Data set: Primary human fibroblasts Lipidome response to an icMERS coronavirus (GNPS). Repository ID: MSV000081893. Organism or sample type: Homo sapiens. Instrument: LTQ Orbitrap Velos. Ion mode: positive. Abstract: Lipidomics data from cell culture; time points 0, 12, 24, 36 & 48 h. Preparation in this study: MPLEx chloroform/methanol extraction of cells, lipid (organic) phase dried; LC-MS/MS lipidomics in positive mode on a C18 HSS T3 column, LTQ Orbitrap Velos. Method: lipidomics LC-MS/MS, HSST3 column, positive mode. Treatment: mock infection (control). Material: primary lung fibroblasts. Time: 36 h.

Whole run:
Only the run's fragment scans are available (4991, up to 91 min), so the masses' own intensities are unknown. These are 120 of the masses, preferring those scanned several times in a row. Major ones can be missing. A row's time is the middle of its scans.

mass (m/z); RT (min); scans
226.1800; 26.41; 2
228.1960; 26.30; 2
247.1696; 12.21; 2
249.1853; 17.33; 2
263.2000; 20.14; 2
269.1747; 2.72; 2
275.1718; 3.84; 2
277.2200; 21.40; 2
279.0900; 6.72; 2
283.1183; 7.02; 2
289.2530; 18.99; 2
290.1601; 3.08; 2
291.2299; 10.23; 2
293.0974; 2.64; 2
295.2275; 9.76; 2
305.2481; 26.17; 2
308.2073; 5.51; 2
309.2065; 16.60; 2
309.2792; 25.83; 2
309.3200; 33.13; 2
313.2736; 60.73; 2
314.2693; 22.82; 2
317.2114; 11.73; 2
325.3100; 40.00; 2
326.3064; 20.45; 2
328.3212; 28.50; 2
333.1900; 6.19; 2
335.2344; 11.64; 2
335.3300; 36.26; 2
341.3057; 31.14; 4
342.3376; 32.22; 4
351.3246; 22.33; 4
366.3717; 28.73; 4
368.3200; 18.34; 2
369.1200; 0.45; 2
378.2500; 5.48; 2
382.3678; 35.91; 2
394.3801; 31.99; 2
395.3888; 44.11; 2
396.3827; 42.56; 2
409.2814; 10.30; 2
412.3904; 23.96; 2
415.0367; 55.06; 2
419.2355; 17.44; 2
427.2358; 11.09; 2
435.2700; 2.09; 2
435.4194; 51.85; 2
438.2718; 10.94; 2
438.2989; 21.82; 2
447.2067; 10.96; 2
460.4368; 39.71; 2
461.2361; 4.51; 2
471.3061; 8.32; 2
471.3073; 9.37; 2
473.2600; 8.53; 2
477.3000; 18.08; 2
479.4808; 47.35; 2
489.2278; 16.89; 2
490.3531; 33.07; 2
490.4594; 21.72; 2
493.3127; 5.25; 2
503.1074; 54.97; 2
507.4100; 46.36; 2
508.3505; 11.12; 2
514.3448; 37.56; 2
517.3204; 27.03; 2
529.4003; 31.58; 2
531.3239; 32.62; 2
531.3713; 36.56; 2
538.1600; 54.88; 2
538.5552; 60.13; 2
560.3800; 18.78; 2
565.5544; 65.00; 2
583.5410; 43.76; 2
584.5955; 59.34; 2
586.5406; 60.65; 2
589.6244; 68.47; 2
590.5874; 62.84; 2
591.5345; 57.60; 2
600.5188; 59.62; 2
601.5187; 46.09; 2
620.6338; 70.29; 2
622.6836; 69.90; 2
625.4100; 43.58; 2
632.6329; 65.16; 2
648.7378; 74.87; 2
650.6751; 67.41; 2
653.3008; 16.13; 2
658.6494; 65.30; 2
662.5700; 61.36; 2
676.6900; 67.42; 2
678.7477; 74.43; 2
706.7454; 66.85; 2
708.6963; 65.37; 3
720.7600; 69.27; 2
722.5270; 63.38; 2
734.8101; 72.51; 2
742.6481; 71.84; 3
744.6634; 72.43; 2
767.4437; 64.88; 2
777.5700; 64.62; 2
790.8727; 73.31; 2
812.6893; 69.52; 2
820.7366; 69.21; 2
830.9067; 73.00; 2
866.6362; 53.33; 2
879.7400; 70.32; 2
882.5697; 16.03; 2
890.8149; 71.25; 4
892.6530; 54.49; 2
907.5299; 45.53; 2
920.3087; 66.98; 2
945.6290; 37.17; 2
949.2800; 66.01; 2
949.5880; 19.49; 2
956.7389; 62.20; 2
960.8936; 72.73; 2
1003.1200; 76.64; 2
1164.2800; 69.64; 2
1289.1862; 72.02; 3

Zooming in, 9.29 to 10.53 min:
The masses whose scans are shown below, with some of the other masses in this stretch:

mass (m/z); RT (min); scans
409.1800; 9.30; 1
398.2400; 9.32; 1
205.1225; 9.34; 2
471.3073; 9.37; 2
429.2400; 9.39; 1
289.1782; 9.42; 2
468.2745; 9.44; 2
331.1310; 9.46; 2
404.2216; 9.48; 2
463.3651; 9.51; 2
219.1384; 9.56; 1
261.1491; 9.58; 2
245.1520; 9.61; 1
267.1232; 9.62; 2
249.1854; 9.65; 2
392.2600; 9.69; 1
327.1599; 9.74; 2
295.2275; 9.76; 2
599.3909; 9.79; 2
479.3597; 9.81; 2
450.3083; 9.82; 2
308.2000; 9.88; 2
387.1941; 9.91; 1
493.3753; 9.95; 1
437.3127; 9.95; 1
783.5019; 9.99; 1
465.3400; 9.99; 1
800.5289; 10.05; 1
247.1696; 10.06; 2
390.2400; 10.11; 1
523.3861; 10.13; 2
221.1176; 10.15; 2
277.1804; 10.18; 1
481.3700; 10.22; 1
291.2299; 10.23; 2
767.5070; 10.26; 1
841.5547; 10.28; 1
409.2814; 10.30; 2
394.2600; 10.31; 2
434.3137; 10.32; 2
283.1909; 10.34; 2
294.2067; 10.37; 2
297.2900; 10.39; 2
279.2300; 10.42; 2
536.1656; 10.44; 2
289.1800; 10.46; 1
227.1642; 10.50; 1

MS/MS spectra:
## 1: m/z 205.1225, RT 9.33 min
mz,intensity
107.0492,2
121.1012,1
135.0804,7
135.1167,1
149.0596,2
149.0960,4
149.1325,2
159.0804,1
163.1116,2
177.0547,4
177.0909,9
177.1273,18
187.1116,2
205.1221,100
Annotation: The ion is C13H17O2+. Confidence 0.99.
Assigned peaks:
- 107.0492 = C7H7O+ loss of C6H10O
- 121.1012 = C9H13+ loss of C4H4O2
- 135.0804 = C9H11O+ loss of C4H6O
- 135.1167 = C10H15+ loss of C3H2O2
- 149.0596 = C9H9O2+ loss of C4H8
- 149.0960 = C10H13O+ loss of C3H4O
- 149.1325 = C11H17+ loss of C2O2
- 159.0804 = C11H11O+ loss of C2H6O
- 163.1116 = C11H15O+ loss of C2H2O
- 177.0909 = C11H13O2+ loss of C2H4
- 177.1273 = C12H17O+ loss of CO
- 187.1116 = C13H15O+ loss of H2O
- 205.1221 = C13H17O2+ (precursor)

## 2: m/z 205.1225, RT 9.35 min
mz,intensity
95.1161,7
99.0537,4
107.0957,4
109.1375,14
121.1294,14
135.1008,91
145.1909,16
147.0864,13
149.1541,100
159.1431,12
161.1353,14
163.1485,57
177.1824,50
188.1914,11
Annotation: The ion is C13H17O2+. A better scan would help confirm this. Much of the strong signal is not assigned to this ion.

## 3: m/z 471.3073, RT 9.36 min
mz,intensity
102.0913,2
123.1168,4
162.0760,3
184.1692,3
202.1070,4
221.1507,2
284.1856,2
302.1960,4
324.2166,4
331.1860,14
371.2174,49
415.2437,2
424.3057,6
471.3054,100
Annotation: Ion formula probably C24H43N2O7+. Confidence 0.78.
Assigned peaks:
- 102.0913 = C5H12NO+
- 123.1168 = C9H15+
- 162.0760 = C6H12NO4+
- 184.1692 = C11H22NO+
- 202.1070 = C9H16NO4+
- 302.1960 = C15H28NO5+
- 324.2166 = C18H30NO4+
- 331.1860 = C15H27N2O6+
- 371.2174 = C18H31N2O6+
- 415.2437 = C20H35N2O7+ loss of C4H8
- 471.3054 = C24H43N2O7+ (precursor)

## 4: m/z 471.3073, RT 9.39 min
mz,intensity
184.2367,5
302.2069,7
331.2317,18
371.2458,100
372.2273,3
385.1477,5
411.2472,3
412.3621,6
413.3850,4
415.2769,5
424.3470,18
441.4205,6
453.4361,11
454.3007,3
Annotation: Ion formula probably C24H43N2O7+. A better scan would help confirm this. Confidence 0.76.
Assigned peaks:
- 371.2458 = C23H33NO3+•

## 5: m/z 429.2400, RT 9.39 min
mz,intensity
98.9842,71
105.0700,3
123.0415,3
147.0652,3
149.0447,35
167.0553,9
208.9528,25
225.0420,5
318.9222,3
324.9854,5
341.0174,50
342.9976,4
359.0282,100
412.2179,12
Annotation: Likely siloxane background ion. Confidence 0.95.

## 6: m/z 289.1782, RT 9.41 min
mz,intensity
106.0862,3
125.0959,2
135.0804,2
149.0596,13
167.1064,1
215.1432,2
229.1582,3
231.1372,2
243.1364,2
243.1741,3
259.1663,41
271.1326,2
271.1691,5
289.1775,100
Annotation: Ion formula probably C18H25O3+. The call may need more than this one scan.

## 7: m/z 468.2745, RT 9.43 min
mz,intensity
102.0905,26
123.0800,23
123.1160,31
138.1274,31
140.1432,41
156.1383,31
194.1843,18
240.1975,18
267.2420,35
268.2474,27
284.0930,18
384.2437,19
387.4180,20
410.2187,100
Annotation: Low-mass fragments fit 140.1432 C9H18N+, 138.1274 C9H16N+.

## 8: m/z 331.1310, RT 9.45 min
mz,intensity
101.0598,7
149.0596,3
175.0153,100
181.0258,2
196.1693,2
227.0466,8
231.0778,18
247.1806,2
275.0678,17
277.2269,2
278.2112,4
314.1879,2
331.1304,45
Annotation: Ion formula probably C15H24O6P+. Confidence 0.50.
Possible structures for C15H23O6P [M+H]+ (probability):
- CCCCOP(=O)(OCC1(CO)COC1)Oc1ccccc1 (in silico) 15%
- none of these 85%
Assigned peaks:
- 101.0598 = C5H9O2+
- 175.0153 = C6H8O4P+
- 227.0466 = C10H12O4P+
- 231.0778 = C10H16O4P+
- 275.0678 = C11H16O6P+ loss of C4H8
- 331.1304 = C15H24O6P+ (precursor)

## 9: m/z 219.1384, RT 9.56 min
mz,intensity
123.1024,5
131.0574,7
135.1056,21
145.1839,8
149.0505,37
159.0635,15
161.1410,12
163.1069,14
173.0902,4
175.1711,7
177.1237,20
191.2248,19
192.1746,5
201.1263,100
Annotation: Likely formula C14H18O2 ([M+H]+, ion C14H19O2+). Much of the strong signal is not assigned to this ion.

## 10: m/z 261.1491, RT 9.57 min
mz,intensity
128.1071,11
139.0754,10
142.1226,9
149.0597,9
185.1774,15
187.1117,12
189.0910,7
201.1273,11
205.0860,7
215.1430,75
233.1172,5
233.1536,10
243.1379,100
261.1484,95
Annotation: Likely formula C16H20O3 ([M+H]+, ion C16H21O3+). Confidence 0.85.
Assigned peaks:
- 139.0754 = C8H11O2+
- 149.0597 = C9H9O2+
- 187.1117 = C13H15O+ loss of C3H6O2
- 189.0910 = C12H13O2+ loss of C4H8O
- 201.1273 = C14H17O+ loss of C2H4O2
- 205.0860 = C12H13O3+ loss of C4H8
- 215.1430 = C15H19O+ loss of CH2O2
- 233.1172 = C14H17O3+ loss of C2H4
- 233.1536 = C15H21O2+ loss of CO
- 243.1379 = C16H19O2+ loss of H2O
- 261.1484 = C16H21O3+ (precursor)

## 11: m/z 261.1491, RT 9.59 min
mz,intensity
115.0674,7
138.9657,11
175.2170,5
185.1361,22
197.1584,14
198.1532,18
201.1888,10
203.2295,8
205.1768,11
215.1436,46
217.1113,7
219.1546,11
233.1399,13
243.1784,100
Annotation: The ion is C16H21O3+. A better scan would help confirm this. Much of the strong signal is not assigned to this ion.

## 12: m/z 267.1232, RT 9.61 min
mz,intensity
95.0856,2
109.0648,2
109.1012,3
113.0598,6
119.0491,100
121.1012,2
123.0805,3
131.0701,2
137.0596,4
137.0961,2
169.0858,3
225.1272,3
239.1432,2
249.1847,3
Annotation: Likely formula C14H18O5 ([M+H]+, ion C14H19O5+). Confidence 0.79.
Assigned peaks:
- 113.0598 = C6H9O2+
- 119.0491 = C8H7O+
- 137.0596 = C8H9O2+

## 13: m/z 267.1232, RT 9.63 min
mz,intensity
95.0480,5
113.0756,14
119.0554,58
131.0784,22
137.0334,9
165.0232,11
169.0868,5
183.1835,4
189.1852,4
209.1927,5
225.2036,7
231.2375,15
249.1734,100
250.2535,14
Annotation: Ion formula probably C14H19O5+. A better scan would help confirm this. Much of the strong signal is not assigned to this ion.

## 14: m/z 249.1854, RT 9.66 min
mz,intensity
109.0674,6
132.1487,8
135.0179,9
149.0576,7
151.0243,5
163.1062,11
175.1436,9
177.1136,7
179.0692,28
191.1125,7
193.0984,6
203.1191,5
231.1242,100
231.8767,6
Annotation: Ion formula probably C16H25O2+. A better scan would help confirm this. Much of the strong signal is not assigned to this ion.

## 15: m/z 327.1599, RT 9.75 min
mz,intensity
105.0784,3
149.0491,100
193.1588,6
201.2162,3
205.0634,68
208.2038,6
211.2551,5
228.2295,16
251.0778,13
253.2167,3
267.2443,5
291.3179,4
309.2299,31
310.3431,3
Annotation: The ion is C20H23O4+. A better scan would help confirm this. Much of the strong signal is not assigned to this ion.

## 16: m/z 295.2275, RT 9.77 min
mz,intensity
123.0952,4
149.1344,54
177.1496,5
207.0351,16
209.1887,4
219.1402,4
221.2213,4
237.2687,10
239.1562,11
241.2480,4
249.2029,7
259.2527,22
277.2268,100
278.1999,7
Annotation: The ion is C18H31O3+. A better scan would help confirm this. Much of the strong signal is not assigned to this ion.

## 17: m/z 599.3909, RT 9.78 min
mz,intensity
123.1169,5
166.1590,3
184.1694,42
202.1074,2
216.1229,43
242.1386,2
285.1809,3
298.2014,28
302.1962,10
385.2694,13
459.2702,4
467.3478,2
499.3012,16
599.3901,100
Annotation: Low-mass fragments fit 166.1590 C11H20N+, 123.1169 C9H15+.

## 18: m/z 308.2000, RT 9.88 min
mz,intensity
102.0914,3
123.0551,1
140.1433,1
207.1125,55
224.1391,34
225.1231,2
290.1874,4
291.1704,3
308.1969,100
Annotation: Likely formula C16H25N3O3 ([M+H]+, ion C16H26N3O3+). Confidence 0.76.
Assigned peaks:
- 102.0914 = C5H12NO+
- 207.1125 = C11H15N2O2+
- 224.1391 = C11H18N3O2+ loss of C5H8O
- 290.1874 = C16H24N3O2+ loss of H2O
- 291.1704 = C16H23N2O3+ loss of NH3
- 308.1969 = C16H26N3O3+ (precursor)

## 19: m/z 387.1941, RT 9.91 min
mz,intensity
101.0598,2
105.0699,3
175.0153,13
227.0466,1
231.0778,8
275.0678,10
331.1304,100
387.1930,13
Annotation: Precursor loses C4H8 to 331.1304. Tentative formulas, best first: C19H32O6P+, score 0.14. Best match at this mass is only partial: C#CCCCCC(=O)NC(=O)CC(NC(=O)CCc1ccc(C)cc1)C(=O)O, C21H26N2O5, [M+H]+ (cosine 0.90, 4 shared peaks).

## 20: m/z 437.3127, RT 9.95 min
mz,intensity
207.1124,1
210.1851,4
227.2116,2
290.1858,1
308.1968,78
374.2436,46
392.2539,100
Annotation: Ion formula probably C23H41N4O4+. Confidence 0.54.
Assigned peaks:
- 308.1968 = C16H26N3O3+
- 374.2436 = C21H32N3O3+
- 392.2539 = C21H34N3O4+ loss of C2H7N

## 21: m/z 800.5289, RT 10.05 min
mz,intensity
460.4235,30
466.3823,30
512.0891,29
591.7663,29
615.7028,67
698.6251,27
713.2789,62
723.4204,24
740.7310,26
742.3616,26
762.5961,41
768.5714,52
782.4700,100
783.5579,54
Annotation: Ion formula probably C42H70N7O8+. Another ion of the same compound would help confirm this. Much of the strong signal is not assigned to this ion.

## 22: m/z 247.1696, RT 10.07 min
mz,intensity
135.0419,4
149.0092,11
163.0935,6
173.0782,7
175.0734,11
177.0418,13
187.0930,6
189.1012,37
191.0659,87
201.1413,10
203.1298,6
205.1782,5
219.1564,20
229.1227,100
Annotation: The ion is C16H23O2+. A better scan would help confirm this. Much of the strong signal is not assigned to this ion.

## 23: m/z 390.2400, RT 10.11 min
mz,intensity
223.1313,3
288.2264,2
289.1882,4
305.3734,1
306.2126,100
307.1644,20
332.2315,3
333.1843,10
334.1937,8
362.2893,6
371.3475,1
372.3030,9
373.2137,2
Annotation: Tentative formulas, best first: C19H37NO5P+, score 0.14.

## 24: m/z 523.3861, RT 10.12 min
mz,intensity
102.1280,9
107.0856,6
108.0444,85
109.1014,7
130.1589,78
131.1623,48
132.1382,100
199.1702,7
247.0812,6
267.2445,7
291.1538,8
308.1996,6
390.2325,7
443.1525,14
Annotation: Low-mass fragments fit 132.1382 C7H18NO+, 130.1589 C8H20N+, 109.1014 C8H13+, 107.0856 C8H11+, 102.1280 C6H16N+.

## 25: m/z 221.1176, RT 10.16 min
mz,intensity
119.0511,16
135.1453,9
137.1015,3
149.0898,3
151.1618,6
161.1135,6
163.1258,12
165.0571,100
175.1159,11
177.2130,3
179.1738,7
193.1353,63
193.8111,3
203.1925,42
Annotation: The ion is C13H17O3+. A better scan would help confirm this. Much of the strong signal is not assigned to this ion.

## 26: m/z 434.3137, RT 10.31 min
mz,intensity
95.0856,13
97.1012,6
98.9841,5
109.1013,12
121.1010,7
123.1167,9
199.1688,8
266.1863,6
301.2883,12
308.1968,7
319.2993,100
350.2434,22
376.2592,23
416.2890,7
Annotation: Low-mass fragments fit 123.1167 C9H15+, 121.1010 C9H13+, 109.1013 C8H13+, 97.1012 C7H13+, 95.0856 C7H11+.

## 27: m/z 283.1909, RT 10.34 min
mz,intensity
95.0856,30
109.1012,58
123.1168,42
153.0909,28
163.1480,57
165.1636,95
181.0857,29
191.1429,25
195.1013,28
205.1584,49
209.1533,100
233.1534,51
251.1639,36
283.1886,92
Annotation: Likely formula C16H26O4 ([M+H]+, ion C16H27O4+). Confidence 0.87.
Assigned peaks:
- 95.0856 = C7H11+
- 109.1012 = C8H13+
- 123.1168 = C9H15+
- 153.0909 = C9H13O2+
- 163.1480 = C12H19+
- 165.1636 = C12H21+
- 181.0857 = C10H13O3+
- 191.1429 = C13H19O+ loss of C3H8O3
- 195.1013 = C11H15O3+ loss of C5H12O
- 205.1584 = C14H21O+ loss of C2H6O3
- 209.1533 = C13H21O2+ loss of C3H6O2
- 233.1534 = C15H21O2+
- 251.1639 = C15H23O3+ loss of CH4O
- 283.1886 = C16H27O4+ (precursor)

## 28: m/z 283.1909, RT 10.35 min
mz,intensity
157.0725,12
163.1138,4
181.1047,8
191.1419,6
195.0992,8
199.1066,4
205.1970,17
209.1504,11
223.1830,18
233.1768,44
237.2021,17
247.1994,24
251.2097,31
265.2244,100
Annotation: Ion formula probably C16H27O4+. A better scan would help confirm this. Much of the strong signal is not assigned to this ion.

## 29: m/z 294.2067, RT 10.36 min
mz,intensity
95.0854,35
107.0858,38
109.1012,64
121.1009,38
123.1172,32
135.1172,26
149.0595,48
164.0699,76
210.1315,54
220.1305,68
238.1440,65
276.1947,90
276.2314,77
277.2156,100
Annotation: The ion is C17H28NO3+. Confidence 0.93.
Assigned peaks:
- 95.0854 = C7H11+
- 107.0858 = C8H11+
- 109.1012 = C8H13+
- 121.1009 = C9H13+
- 123.1172 = C9H15+
- 135.1172 = C10H15+
- 149.0595 = C9H9O2+
- 164.0699 = C9H10NO2+
- 238.1440 = C13H20NO3+ loss of C4H8
- 276.1947 = C17H26NO2+ loss of H2O

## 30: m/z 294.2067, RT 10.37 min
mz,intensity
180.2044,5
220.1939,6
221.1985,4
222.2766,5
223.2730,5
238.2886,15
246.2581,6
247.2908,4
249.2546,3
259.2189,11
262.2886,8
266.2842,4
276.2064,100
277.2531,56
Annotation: Ion formula probably C17H28NO3+. Much of the strong signal is not assigned to this ion.

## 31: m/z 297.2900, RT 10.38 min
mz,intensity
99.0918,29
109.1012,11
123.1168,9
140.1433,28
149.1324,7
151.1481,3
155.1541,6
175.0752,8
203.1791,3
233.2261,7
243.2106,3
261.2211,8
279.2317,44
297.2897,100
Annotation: Likely formula C18H36N2O ([M+H]+, ion C18H37N2O+). Confidence 0.80.
Possible structures for C18H36N2O [M+H]+ (probability):
- N-(2,2,6,6-tetramethylpiperidin-4-yl)nonanamide, CCCCCCCCC(=O)NC1CC(C)(C)NC(C)(C)C1 16%
- CC1(C)CC(OC2CC(C)(C)NC(C)(C)C2)CC(C)(C)N1 14%
- CC1(C)CCCC(C)(C)N1N1C(C)(C)CC(O)CC1(C)C 10%
- none of these 60%
Assigned peaks:
- 99.0918 = C5H11N2+
- 109.1012 = C8H13+
- 123.1168 = C9H15+
- 140.1433 = C9H18N+
- 149.1324 = C11H17+
- 151.1481 = C11H19+
- 155.1541 = C9H19N2+
- 233.2261 = C17H29+
- 297.2897 = C18H37N2O+ (precursor)

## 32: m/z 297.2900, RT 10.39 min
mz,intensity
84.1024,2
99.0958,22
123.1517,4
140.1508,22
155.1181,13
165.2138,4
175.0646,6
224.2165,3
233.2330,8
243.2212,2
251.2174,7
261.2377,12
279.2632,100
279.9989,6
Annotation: Ion formula probably C18H37N2O+. A better scan would help confirm this. Much of the strong signal is not assigned to this ion.

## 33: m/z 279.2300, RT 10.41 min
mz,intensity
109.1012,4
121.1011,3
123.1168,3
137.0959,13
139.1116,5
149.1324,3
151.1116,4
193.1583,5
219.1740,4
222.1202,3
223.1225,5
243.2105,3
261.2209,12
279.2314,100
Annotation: The ion is C18H31O2+. Confidence 1.00.
Assigned peaks:
- 109.1012 = C8H13+
- 121.1011 = C9H13+
- 123.1168 = C9H15+
- 137.0959 = C9H13O+
- 139.1116 = C9H15O+
- 149.1324 = C11H17+
- 151.1116 = C10H15O+
- 193.1583 = C13H21O+ loss of C5H10O
- 219.1740 = C15H23O+ loss of C3H8O
- 243.2105 = C18H27+ loss of 2 H2O
- 261.2209 = C18H29O+ loss of H2O
- 279.2314 = C18H31O2+ (precursor)

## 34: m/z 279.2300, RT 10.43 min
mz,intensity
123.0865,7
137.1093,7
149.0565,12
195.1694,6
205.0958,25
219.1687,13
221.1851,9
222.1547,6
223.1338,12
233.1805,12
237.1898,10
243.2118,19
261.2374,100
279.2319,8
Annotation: The ion is C18H31O2+. A better scan would help confirm this. Much of the strong signal is not assigned to this ion.

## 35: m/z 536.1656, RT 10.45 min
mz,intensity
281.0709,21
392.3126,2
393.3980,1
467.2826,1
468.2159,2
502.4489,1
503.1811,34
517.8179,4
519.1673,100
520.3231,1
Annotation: Likely siloxane background ion. A better scan would help confirm this. Confidence 0.93.

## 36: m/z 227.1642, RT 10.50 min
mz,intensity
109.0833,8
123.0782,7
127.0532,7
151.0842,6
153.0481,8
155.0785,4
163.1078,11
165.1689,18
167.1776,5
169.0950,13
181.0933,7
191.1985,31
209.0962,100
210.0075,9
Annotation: Ion formula probably C13H23O3+. A better scan would help confirm this. Much of the strong signal is not assigned to this ion.

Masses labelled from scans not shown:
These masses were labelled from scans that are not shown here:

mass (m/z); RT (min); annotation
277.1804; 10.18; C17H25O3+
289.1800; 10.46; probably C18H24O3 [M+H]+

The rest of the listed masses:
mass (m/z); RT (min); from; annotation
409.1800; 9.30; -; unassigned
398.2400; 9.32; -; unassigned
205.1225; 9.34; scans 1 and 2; C13H17O2+
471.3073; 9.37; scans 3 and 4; tentatively C24H43N2O7+
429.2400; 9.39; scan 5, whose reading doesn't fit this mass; unassigned
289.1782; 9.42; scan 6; tentatively C18H25O3+
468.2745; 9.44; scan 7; unassigned
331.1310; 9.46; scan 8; tentatively C15H24O6P+
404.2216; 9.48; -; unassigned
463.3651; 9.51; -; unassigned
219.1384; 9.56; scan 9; probably C14H18O2 [M+H]+ (the spectrum may be mixed)
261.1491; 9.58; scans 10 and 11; probably C16H20O3 [M+H]+
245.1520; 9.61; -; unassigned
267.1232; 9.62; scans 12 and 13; probably C14H18O5 [M+H]+
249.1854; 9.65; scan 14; tentatively C16H25O2+ (the spectrum may be mixed)
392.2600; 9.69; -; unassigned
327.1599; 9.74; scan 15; probably C20H23O4+ (the spectrum may be mixed)
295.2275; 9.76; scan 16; probably C18H31O3+ (the spectrum may be mixed)
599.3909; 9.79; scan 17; unassigned
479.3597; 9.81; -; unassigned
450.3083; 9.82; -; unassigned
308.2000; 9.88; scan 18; probably C16H25N3O3 [M+H]+
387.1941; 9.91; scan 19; unassigned
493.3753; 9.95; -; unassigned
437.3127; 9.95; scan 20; tentatively C23H41N4O4+
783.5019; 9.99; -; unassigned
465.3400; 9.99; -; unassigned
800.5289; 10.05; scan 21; tentatively C42H70N7O8+ (the spectrum may be mixed)
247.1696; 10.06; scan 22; probably C16H23O2+ (the spectrum may be mixed)
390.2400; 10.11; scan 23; unassigned
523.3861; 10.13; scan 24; unassigned
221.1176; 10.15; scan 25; probably C13H17O3+ (the spectrum may be mixed)
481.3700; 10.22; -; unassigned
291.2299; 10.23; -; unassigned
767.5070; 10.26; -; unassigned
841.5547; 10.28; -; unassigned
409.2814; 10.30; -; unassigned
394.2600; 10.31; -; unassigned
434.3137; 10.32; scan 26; unassigned
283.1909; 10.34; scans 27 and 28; probably C16H26O4 [M+H]+
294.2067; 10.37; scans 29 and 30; C17H28NO3+
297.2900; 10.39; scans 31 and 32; probably C18H36N2O [M+H]+
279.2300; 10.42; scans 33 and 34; C18H31O2+
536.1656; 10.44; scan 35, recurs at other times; probably a siloxane background ion (perhaps background, or a peak's tail)
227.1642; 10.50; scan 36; tentatively C13H23O3+ (the spectrum may be mixed)